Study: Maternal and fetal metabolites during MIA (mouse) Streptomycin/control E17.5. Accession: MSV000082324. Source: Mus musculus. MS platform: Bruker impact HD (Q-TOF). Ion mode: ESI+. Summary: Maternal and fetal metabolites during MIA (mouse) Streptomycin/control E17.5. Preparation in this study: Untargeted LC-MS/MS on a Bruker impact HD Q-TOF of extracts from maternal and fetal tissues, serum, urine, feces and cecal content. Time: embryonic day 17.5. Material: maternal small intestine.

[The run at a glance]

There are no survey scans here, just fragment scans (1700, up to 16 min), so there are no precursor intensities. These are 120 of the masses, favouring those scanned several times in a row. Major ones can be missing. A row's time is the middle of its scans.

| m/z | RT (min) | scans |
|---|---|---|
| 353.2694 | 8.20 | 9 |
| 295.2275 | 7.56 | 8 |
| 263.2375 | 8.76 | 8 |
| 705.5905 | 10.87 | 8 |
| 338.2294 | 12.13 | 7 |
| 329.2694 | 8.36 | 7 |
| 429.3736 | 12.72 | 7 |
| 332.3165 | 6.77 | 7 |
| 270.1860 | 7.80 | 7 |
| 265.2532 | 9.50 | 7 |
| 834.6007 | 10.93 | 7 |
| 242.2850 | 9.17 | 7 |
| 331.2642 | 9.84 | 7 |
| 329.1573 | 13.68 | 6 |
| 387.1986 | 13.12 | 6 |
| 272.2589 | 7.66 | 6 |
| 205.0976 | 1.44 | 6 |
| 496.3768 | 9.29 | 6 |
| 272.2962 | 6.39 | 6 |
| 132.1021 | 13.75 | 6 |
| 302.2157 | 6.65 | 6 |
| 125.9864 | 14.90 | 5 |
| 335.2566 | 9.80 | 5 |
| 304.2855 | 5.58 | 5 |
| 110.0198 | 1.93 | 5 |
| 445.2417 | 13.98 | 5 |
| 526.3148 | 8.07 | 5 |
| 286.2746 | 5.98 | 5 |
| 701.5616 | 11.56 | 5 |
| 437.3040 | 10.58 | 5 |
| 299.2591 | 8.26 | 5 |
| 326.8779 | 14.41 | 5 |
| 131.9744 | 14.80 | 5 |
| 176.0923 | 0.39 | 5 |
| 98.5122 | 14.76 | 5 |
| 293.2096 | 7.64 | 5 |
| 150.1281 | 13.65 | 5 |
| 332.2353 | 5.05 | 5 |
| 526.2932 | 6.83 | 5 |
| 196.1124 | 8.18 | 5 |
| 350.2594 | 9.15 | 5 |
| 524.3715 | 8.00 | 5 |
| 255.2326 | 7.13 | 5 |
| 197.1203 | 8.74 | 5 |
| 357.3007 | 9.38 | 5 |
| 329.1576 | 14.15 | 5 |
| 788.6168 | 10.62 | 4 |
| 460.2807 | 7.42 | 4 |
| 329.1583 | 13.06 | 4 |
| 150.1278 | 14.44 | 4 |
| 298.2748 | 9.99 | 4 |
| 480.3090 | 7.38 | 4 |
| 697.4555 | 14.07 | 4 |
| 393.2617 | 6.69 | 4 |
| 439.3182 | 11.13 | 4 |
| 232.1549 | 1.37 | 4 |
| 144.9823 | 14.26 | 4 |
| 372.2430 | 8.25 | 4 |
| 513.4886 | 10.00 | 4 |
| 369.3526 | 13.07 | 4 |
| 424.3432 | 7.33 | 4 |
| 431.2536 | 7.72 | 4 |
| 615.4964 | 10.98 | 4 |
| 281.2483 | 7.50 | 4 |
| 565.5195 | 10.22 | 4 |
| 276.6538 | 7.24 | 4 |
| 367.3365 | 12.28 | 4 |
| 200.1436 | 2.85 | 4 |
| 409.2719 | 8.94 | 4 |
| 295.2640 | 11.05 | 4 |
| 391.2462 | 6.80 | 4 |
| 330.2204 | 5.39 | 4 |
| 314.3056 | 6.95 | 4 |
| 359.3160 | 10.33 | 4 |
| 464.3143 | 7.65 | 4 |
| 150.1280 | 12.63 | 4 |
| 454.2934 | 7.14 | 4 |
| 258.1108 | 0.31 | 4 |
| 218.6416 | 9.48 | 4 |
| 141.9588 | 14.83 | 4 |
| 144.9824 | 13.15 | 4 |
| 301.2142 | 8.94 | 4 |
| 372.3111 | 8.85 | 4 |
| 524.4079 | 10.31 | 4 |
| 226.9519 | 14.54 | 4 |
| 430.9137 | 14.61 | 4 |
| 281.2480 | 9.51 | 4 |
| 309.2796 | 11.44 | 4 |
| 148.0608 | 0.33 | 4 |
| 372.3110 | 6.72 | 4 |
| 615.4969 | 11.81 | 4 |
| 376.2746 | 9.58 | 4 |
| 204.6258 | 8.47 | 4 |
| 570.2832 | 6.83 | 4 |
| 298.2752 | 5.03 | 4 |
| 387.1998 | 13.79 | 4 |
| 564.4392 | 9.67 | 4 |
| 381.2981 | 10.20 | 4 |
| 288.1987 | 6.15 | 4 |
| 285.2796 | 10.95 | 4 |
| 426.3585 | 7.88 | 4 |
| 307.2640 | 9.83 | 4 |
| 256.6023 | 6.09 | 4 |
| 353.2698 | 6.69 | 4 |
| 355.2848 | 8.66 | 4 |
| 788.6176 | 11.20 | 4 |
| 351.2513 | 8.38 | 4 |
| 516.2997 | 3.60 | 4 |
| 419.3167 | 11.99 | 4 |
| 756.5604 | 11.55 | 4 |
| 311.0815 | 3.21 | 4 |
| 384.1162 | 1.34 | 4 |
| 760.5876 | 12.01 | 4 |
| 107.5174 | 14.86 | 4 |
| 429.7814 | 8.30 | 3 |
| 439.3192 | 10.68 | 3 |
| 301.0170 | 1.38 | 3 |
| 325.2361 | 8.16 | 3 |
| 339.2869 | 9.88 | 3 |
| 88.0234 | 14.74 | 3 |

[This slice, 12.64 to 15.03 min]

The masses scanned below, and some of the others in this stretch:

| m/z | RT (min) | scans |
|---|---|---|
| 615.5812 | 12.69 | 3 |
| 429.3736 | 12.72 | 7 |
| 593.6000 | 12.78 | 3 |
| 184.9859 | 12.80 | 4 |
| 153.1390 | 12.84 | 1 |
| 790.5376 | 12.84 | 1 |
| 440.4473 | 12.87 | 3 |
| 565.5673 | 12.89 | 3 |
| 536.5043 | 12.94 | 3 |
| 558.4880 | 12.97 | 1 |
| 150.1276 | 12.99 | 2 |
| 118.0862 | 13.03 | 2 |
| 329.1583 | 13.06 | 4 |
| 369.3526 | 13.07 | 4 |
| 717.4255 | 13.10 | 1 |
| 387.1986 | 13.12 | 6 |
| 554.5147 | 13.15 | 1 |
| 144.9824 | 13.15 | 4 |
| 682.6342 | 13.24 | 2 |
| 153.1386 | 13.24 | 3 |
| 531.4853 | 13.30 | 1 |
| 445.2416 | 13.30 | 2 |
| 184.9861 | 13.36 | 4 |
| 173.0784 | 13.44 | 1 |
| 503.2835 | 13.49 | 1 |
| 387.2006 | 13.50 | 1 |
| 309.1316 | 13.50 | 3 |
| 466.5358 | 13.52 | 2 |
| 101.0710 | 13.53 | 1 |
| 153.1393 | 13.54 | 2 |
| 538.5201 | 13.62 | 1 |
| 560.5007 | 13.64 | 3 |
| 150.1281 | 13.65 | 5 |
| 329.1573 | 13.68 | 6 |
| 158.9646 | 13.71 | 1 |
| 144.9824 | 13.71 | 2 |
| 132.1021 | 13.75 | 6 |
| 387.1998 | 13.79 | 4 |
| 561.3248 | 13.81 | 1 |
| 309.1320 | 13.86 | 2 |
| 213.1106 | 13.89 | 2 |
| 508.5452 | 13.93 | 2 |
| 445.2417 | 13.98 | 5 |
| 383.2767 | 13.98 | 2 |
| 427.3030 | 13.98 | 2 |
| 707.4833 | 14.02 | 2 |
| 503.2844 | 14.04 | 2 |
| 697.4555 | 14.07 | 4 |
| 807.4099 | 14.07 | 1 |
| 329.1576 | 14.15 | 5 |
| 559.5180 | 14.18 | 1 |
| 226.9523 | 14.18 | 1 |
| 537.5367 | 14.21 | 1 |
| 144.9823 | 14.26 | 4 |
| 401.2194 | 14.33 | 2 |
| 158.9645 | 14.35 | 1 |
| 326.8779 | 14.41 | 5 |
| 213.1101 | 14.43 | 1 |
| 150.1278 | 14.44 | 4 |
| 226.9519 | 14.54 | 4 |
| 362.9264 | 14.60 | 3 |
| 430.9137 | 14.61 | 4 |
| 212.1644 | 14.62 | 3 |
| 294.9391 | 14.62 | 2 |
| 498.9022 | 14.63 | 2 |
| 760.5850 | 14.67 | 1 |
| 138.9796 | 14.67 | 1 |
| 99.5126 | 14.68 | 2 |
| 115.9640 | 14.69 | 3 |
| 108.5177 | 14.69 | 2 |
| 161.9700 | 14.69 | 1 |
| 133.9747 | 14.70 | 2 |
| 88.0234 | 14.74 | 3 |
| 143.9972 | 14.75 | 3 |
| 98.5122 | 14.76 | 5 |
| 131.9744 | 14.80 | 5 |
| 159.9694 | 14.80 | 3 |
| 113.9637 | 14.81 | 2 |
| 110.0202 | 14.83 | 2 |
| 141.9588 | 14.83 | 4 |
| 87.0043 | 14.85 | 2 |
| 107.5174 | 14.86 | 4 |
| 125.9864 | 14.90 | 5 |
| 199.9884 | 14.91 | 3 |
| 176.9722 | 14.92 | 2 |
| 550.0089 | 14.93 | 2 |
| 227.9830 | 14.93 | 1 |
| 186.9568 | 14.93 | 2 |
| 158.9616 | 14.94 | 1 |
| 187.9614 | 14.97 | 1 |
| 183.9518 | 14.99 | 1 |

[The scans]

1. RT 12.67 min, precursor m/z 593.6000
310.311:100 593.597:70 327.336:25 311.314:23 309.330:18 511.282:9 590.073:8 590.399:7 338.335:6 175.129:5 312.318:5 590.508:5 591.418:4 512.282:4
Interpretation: Tentative formulas, best first: C38H77N2O2+ 0.16. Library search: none.

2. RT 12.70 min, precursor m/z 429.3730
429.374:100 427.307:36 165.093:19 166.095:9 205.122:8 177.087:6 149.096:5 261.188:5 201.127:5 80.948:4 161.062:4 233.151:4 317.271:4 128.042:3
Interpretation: Ion formula probably C29H49O2+.

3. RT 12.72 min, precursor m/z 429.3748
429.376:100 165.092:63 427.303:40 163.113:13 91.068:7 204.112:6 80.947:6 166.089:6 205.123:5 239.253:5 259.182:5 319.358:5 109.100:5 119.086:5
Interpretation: Fragments with one fitting formula: 163.113 C11H15O+, 119.086 C9H11+. No confident formula. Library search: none.

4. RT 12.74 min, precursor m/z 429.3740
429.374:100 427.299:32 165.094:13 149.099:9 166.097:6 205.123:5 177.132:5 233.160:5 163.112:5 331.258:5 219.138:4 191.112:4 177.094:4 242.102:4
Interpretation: The ion is C29H49O2+. This scan alone may not settle the call.

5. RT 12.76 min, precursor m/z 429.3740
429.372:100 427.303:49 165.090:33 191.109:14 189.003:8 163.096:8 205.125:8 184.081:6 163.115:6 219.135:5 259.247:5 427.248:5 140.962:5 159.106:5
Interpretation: The ion is C29H49O2+. This scan alone may not settle the call.

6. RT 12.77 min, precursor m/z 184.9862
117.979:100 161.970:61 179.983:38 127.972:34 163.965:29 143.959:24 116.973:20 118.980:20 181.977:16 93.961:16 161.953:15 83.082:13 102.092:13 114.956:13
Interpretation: Likely inorganic or metal-containing ion.

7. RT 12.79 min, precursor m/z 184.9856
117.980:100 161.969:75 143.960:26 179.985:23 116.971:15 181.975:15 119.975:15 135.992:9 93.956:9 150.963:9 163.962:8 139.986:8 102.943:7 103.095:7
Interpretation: Likely inorganic or metal-containing ion.

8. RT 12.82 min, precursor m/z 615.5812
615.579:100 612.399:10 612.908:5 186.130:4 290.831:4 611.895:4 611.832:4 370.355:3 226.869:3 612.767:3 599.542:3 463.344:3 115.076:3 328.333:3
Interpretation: The ion is C38H76N2NaO2+. This ion alone may not settle the call.

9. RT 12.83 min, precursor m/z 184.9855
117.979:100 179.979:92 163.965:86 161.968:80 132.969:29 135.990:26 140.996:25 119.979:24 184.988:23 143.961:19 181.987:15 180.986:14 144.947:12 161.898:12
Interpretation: Likely inorganic or metal-containing ion.

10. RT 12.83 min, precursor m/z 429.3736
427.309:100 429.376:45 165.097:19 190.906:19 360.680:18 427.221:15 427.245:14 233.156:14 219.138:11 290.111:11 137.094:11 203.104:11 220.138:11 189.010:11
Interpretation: Ion formula probably C29H49O2+. This scan alone may not settle the call. Much of the strong signal is not assigned to this ion.

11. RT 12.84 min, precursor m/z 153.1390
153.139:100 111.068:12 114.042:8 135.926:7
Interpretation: Ion formula probably C9H17N2+. This scan alone may not settle the call.

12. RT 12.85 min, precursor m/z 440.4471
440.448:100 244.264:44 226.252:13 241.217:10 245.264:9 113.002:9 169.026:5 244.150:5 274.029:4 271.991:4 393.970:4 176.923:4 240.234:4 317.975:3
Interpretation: Ion formula probably C28H58NO2+.
Peaks: 440.448 = precursor | 244.264 = C15H34NO+ | 241.217 = C15H29O2+ | 240.234 = C15H30NO+

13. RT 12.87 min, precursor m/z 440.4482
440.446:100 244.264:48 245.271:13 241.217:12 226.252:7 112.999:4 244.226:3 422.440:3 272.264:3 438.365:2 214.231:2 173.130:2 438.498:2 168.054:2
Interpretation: Ion formula probably C28H58NO2+. This scan alone may not settle the call.
Peaks: 440.446 = precursor | 244.264 = C15H34NO+ | 241.217 = C15H29O2+ | 226.252 = C15H32N+

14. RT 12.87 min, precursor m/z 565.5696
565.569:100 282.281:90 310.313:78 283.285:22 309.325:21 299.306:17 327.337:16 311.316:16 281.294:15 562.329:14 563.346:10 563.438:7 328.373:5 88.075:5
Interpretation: The ion is C36H73N2O2+. This scan alone may not settle the call.

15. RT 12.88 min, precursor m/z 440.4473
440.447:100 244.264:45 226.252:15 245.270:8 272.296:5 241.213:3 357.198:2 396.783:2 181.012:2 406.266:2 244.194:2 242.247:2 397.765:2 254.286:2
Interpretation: Ion formula probably C28H58NO2+. This scan alone may not settle the call.
Peaks: 440.447 = precursor | 272.296 = C17H38NO+ | 244.264 = C15H34NO+

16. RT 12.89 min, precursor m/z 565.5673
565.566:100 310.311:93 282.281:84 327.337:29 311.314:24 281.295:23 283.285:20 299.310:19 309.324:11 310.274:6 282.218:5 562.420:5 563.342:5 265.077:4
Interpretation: The ion is C36H73N2O2+. This scan alone may not settle the call.

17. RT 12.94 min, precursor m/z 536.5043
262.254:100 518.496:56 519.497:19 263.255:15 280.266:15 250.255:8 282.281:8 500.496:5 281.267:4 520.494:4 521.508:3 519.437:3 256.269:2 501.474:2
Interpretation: Tentative formulas, best first: C34H66NO3+ 0.91. If right, neutral C34H65NO3, [M+H]+. Under C34H66NO3+: assigned ions: 518.496 C34H64NO2+, 262.254 C18H32N+. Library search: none.

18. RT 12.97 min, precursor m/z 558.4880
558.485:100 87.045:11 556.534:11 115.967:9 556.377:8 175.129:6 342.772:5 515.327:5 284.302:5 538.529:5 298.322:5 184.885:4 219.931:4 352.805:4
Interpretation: The ion is C34H65NNaO3+. This ion alone may not settle the call.

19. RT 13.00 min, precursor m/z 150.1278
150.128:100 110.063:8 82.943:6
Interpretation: Ion formula probably C10H16N+. This scan alone may not settle the call.

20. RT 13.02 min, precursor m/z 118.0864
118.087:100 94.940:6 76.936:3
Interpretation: Ion formula probably C5H12NO2+.

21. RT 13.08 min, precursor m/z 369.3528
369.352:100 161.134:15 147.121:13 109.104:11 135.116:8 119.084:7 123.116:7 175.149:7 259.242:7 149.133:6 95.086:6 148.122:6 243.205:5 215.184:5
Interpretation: Ion formula probably C27H45+.

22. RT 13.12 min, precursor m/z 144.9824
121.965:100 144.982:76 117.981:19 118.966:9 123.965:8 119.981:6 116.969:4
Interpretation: Likely inorganic or metal-containing ion.

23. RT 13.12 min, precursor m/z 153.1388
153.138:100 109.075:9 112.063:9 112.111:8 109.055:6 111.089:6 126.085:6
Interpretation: Ion formula probably C9H17N2+.

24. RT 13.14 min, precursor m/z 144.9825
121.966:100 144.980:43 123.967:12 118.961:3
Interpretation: Likely inorganic or metal-containing ion. This scan alone may not settle the call.

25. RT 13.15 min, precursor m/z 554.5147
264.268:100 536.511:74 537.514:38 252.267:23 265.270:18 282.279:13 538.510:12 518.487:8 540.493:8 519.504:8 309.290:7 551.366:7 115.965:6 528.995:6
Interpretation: Ion formula probably C34H68NO4+. This scan alone may not settle the call.

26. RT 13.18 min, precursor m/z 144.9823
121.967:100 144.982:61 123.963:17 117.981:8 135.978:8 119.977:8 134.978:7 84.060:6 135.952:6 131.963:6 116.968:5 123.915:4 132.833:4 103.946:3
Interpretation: Likely inorganic or metal-containing ion.

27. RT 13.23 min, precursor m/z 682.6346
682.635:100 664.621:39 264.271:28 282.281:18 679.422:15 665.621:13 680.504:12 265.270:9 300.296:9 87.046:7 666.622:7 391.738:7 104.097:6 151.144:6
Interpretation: Ion formula probably C42H84NO5+.

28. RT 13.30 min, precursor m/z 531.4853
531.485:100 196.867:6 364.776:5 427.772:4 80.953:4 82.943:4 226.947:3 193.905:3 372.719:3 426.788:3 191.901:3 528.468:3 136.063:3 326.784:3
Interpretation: Ion formula probably C32H64N2NaO2+. This ion alone may not settle the call.

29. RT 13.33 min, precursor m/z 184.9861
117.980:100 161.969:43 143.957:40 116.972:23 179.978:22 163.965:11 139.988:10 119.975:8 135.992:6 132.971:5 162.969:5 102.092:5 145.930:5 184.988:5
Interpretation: Likely inorganic or metal-containing ion.

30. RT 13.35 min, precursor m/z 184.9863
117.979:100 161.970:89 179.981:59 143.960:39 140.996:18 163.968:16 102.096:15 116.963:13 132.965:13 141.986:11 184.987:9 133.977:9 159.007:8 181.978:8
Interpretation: Likely inorganic or metal-containing ion.

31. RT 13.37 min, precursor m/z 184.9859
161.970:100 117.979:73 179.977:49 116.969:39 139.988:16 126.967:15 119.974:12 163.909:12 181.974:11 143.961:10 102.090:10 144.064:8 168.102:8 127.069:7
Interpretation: Likely inorganic or metal-containing ion.

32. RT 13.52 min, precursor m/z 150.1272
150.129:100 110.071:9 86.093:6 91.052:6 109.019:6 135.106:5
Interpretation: Ion formula probably C10H16N+. This scan alone may not settle the call.

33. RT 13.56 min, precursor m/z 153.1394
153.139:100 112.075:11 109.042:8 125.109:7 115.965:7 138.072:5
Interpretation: Ion formula probably C9H17N2+. This scan alone may not settle the call.

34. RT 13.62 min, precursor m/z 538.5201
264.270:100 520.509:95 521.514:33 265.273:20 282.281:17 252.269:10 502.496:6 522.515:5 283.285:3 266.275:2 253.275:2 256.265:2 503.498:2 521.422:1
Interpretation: Fragments are those of a ceramide. Mass fits Cer 18:1;O2/16:0, C34H67NO3, as [M+H]+.
Peaks: 520.509 = C34H66NO2+ | 282.281 = C18H36NO+ | 264.270 = C18H34N+ | 252.269 = C17H34N+

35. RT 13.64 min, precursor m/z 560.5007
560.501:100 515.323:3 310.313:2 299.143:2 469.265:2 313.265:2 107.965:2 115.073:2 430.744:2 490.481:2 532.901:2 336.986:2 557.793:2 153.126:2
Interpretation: Elutes with scan 34, and together they fit one molecule, C34H67NO3, as [M+H]+ there and [M+Na]+ here. The ion is then C34H67NNaO3+.

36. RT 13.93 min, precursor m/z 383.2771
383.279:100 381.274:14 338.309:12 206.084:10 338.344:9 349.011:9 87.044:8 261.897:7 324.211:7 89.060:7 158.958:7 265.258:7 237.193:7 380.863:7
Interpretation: Fragments with one fitting formula: 89.060 C4H9O2+, 87.044 C4H7O2+. Commonly read as 89.060 (polyethylene glycol unit), though other structures fit. No confident formula. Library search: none.

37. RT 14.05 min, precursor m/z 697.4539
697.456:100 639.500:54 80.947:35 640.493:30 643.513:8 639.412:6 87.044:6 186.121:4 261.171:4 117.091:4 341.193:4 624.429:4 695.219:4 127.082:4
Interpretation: Fragments with one fitting formula: 117.091 C6H13O2+, 87.044 C4H7O2+. No confident formula. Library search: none.

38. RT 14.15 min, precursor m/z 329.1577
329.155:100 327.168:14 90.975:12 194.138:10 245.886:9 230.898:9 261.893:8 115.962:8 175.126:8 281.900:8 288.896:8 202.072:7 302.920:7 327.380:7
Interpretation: No confident formula. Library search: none.

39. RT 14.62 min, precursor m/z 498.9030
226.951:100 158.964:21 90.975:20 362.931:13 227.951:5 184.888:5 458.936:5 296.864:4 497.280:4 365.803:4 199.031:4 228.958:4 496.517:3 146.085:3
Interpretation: Likely salt cluster ion.

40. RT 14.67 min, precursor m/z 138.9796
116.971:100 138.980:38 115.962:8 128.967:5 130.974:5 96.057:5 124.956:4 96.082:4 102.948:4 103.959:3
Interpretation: Likely inorganic or metal-containing ion. This scan alone may not settle the call.

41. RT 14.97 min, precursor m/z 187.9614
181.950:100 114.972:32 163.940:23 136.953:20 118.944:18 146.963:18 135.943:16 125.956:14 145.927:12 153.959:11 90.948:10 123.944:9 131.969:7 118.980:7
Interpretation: Likely inorganic or metal-containing ion.

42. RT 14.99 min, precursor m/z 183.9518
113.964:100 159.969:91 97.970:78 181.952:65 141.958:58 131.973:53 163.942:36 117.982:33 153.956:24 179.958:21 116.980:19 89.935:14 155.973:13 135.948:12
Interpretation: Likely inorganic or metal-containing ion.

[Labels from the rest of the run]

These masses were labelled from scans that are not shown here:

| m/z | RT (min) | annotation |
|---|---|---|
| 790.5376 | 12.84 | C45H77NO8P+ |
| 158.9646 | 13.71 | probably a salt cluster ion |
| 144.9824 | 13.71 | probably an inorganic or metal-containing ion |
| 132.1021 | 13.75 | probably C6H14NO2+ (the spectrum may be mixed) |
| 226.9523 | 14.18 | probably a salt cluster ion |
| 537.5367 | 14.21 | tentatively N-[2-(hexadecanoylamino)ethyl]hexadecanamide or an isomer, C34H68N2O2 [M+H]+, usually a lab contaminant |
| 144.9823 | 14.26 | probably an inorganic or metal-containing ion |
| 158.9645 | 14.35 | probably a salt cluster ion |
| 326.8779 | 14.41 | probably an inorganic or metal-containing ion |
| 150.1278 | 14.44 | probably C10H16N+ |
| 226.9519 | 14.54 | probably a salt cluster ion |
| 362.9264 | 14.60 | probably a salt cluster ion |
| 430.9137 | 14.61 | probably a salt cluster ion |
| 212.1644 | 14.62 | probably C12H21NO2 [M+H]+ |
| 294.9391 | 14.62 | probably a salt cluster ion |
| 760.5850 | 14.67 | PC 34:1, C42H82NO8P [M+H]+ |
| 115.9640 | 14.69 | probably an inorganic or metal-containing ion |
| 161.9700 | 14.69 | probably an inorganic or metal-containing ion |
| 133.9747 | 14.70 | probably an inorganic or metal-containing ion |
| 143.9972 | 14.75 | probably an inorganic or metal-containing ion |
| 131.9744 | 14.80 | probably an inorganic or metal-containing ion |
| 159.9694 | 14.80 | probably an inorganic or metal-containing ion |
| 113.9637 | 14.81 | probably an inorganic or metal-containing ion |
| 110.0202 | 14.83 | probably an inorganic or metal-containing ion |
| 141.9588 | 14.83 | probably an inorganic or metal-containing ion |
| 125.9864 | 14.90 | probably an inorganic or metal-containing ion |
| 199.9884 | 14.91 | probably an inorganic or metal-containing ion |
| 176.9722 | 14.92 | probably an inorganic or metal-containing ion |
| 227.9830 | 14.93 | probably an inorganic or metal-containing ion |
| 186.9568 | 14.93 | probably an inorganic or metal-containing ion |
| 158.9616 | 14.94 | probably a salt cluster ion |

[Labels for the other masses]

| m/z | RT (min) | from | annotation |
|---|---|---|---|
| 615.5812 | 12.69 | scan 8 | probably C38H76N2NaO2+ |
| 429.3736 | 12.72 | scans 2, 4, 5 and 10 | tentatively C29H49O2+ |
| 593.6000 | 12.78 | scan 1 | unknown |
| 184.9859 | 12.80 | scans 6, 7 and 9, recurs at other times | probably an inorganic or metal-containing ion (perhaps background, or a peak's tail) |
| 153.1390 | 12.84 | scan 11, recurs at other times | tentatively C9H17N2+ (perhaps background, or a peak's tail) |
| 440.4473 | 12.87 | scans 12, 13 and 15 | tentatively C28H58NO2+ |
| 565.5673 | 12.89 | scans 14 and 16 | probably C36H73N2O2+ |
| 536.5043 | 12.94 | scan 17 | unknown |
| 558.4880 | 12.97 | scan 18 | probably C34H65NNaO3+ |
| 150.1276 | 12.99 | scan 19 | tentatively C10H16N+ |
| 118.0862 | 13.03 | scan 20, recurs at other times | tentatively C5H12NO2+ (perhaps background, or a peak's tail) |
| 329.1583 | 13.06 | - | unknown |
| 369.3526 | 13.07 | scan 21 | tentatively C27H45+ |
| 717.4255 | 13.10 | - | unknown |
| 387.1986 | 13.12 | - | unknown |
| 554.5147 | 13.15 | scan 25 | tentatively C34H68NO4+ |
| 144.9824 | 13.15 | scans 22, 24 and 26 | probably an inorganic or metal-containing ion |
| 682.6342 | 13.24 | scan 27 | tentatively C42H84NO5+ |
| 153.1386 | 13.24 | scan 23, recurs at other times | tentatively C9H17N2+ (perhaps background, or a peak's tail) |
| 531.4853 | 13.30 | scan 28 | tentatively C32H64N2NaO2+ |
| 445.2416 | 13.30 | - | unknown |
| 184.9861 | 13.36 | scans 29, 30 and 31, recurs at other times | probably an inorganic or metal-containing ion (perhaps background, or a peak's tail) |
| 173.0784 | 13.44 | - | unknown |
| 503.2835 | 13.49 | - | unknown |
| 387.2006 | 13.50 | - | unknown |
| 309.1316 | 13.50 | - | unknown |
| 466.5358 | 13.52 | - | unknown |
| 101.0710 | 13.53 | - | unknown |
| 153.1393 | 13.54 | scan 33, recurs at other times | tentatively C9H17N2+ (perhaps background, or a peak's tail) |
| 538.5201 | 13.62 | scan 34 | Cer 18:1;O2/16:0, C34H67NO3 [M+H]+ |
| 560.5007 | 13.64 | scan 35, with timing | probably [M+Na]+ of the molecule that gives 538.5201 (Cer 18:1;O2/16:0) |
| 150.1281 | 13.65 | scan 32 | tentatively C10H16N+ |
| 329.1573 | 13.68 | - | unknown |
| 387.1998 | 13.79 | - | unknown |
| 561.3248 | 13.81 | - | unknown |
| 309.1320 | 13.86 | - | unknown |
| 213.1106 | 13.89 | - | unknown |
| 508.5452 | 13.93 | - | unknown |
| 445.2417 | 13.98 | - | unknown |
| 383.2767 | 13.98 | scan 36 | unknown |
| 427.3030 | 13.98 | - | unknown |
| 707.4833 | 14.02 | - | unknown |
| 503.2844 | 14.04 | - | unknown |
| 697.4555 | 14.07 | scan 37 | unknown |
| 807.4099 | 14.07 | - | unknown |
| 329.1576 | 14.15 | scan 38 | unknown |
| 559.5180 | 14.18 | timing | probably [M+Na]+ of the molecule that gives 537.5367 (tentatively N-[2-(hexadecanoylamino)ethyl]hexadecanamide or an isomer), usually a lab contaminant |
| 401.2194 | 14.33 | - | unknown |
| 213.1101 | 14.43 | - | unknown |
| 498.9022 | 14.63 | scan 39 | probably a salt cluster ion |
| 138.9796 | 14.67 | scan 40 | probably an inorganic or metal-containing ion |
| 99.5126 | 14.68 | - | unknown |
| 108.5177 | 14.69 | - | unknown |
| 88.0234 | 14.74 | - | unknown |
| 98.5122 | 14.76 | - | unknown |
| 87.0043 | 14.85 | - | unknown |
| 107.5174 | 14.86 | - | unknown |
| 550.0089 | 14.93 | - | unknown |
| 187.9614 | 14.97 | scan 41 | probably an inorganic or metal-containing ion |
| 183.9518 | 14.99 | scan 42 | probably an inorganic or metal-containing ion |

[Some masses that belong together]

- At 13.62 min, 2 masses probably come from one molecule, Cer 18:1;O2/16:0 (C34H67NO3): 538.5201 [M+H]+ and 560.5007 [M+Na]+.
- At 14.21 min, 2 masses probably come from one molecule, tentatively N-[2-(hexadecanoylamino)ethyl]hexadecanamide or an isomer (C34H68N2O2), usually a lab contaminant: 537.5367 [M+H]+ and 559.5180 [M+Na]+.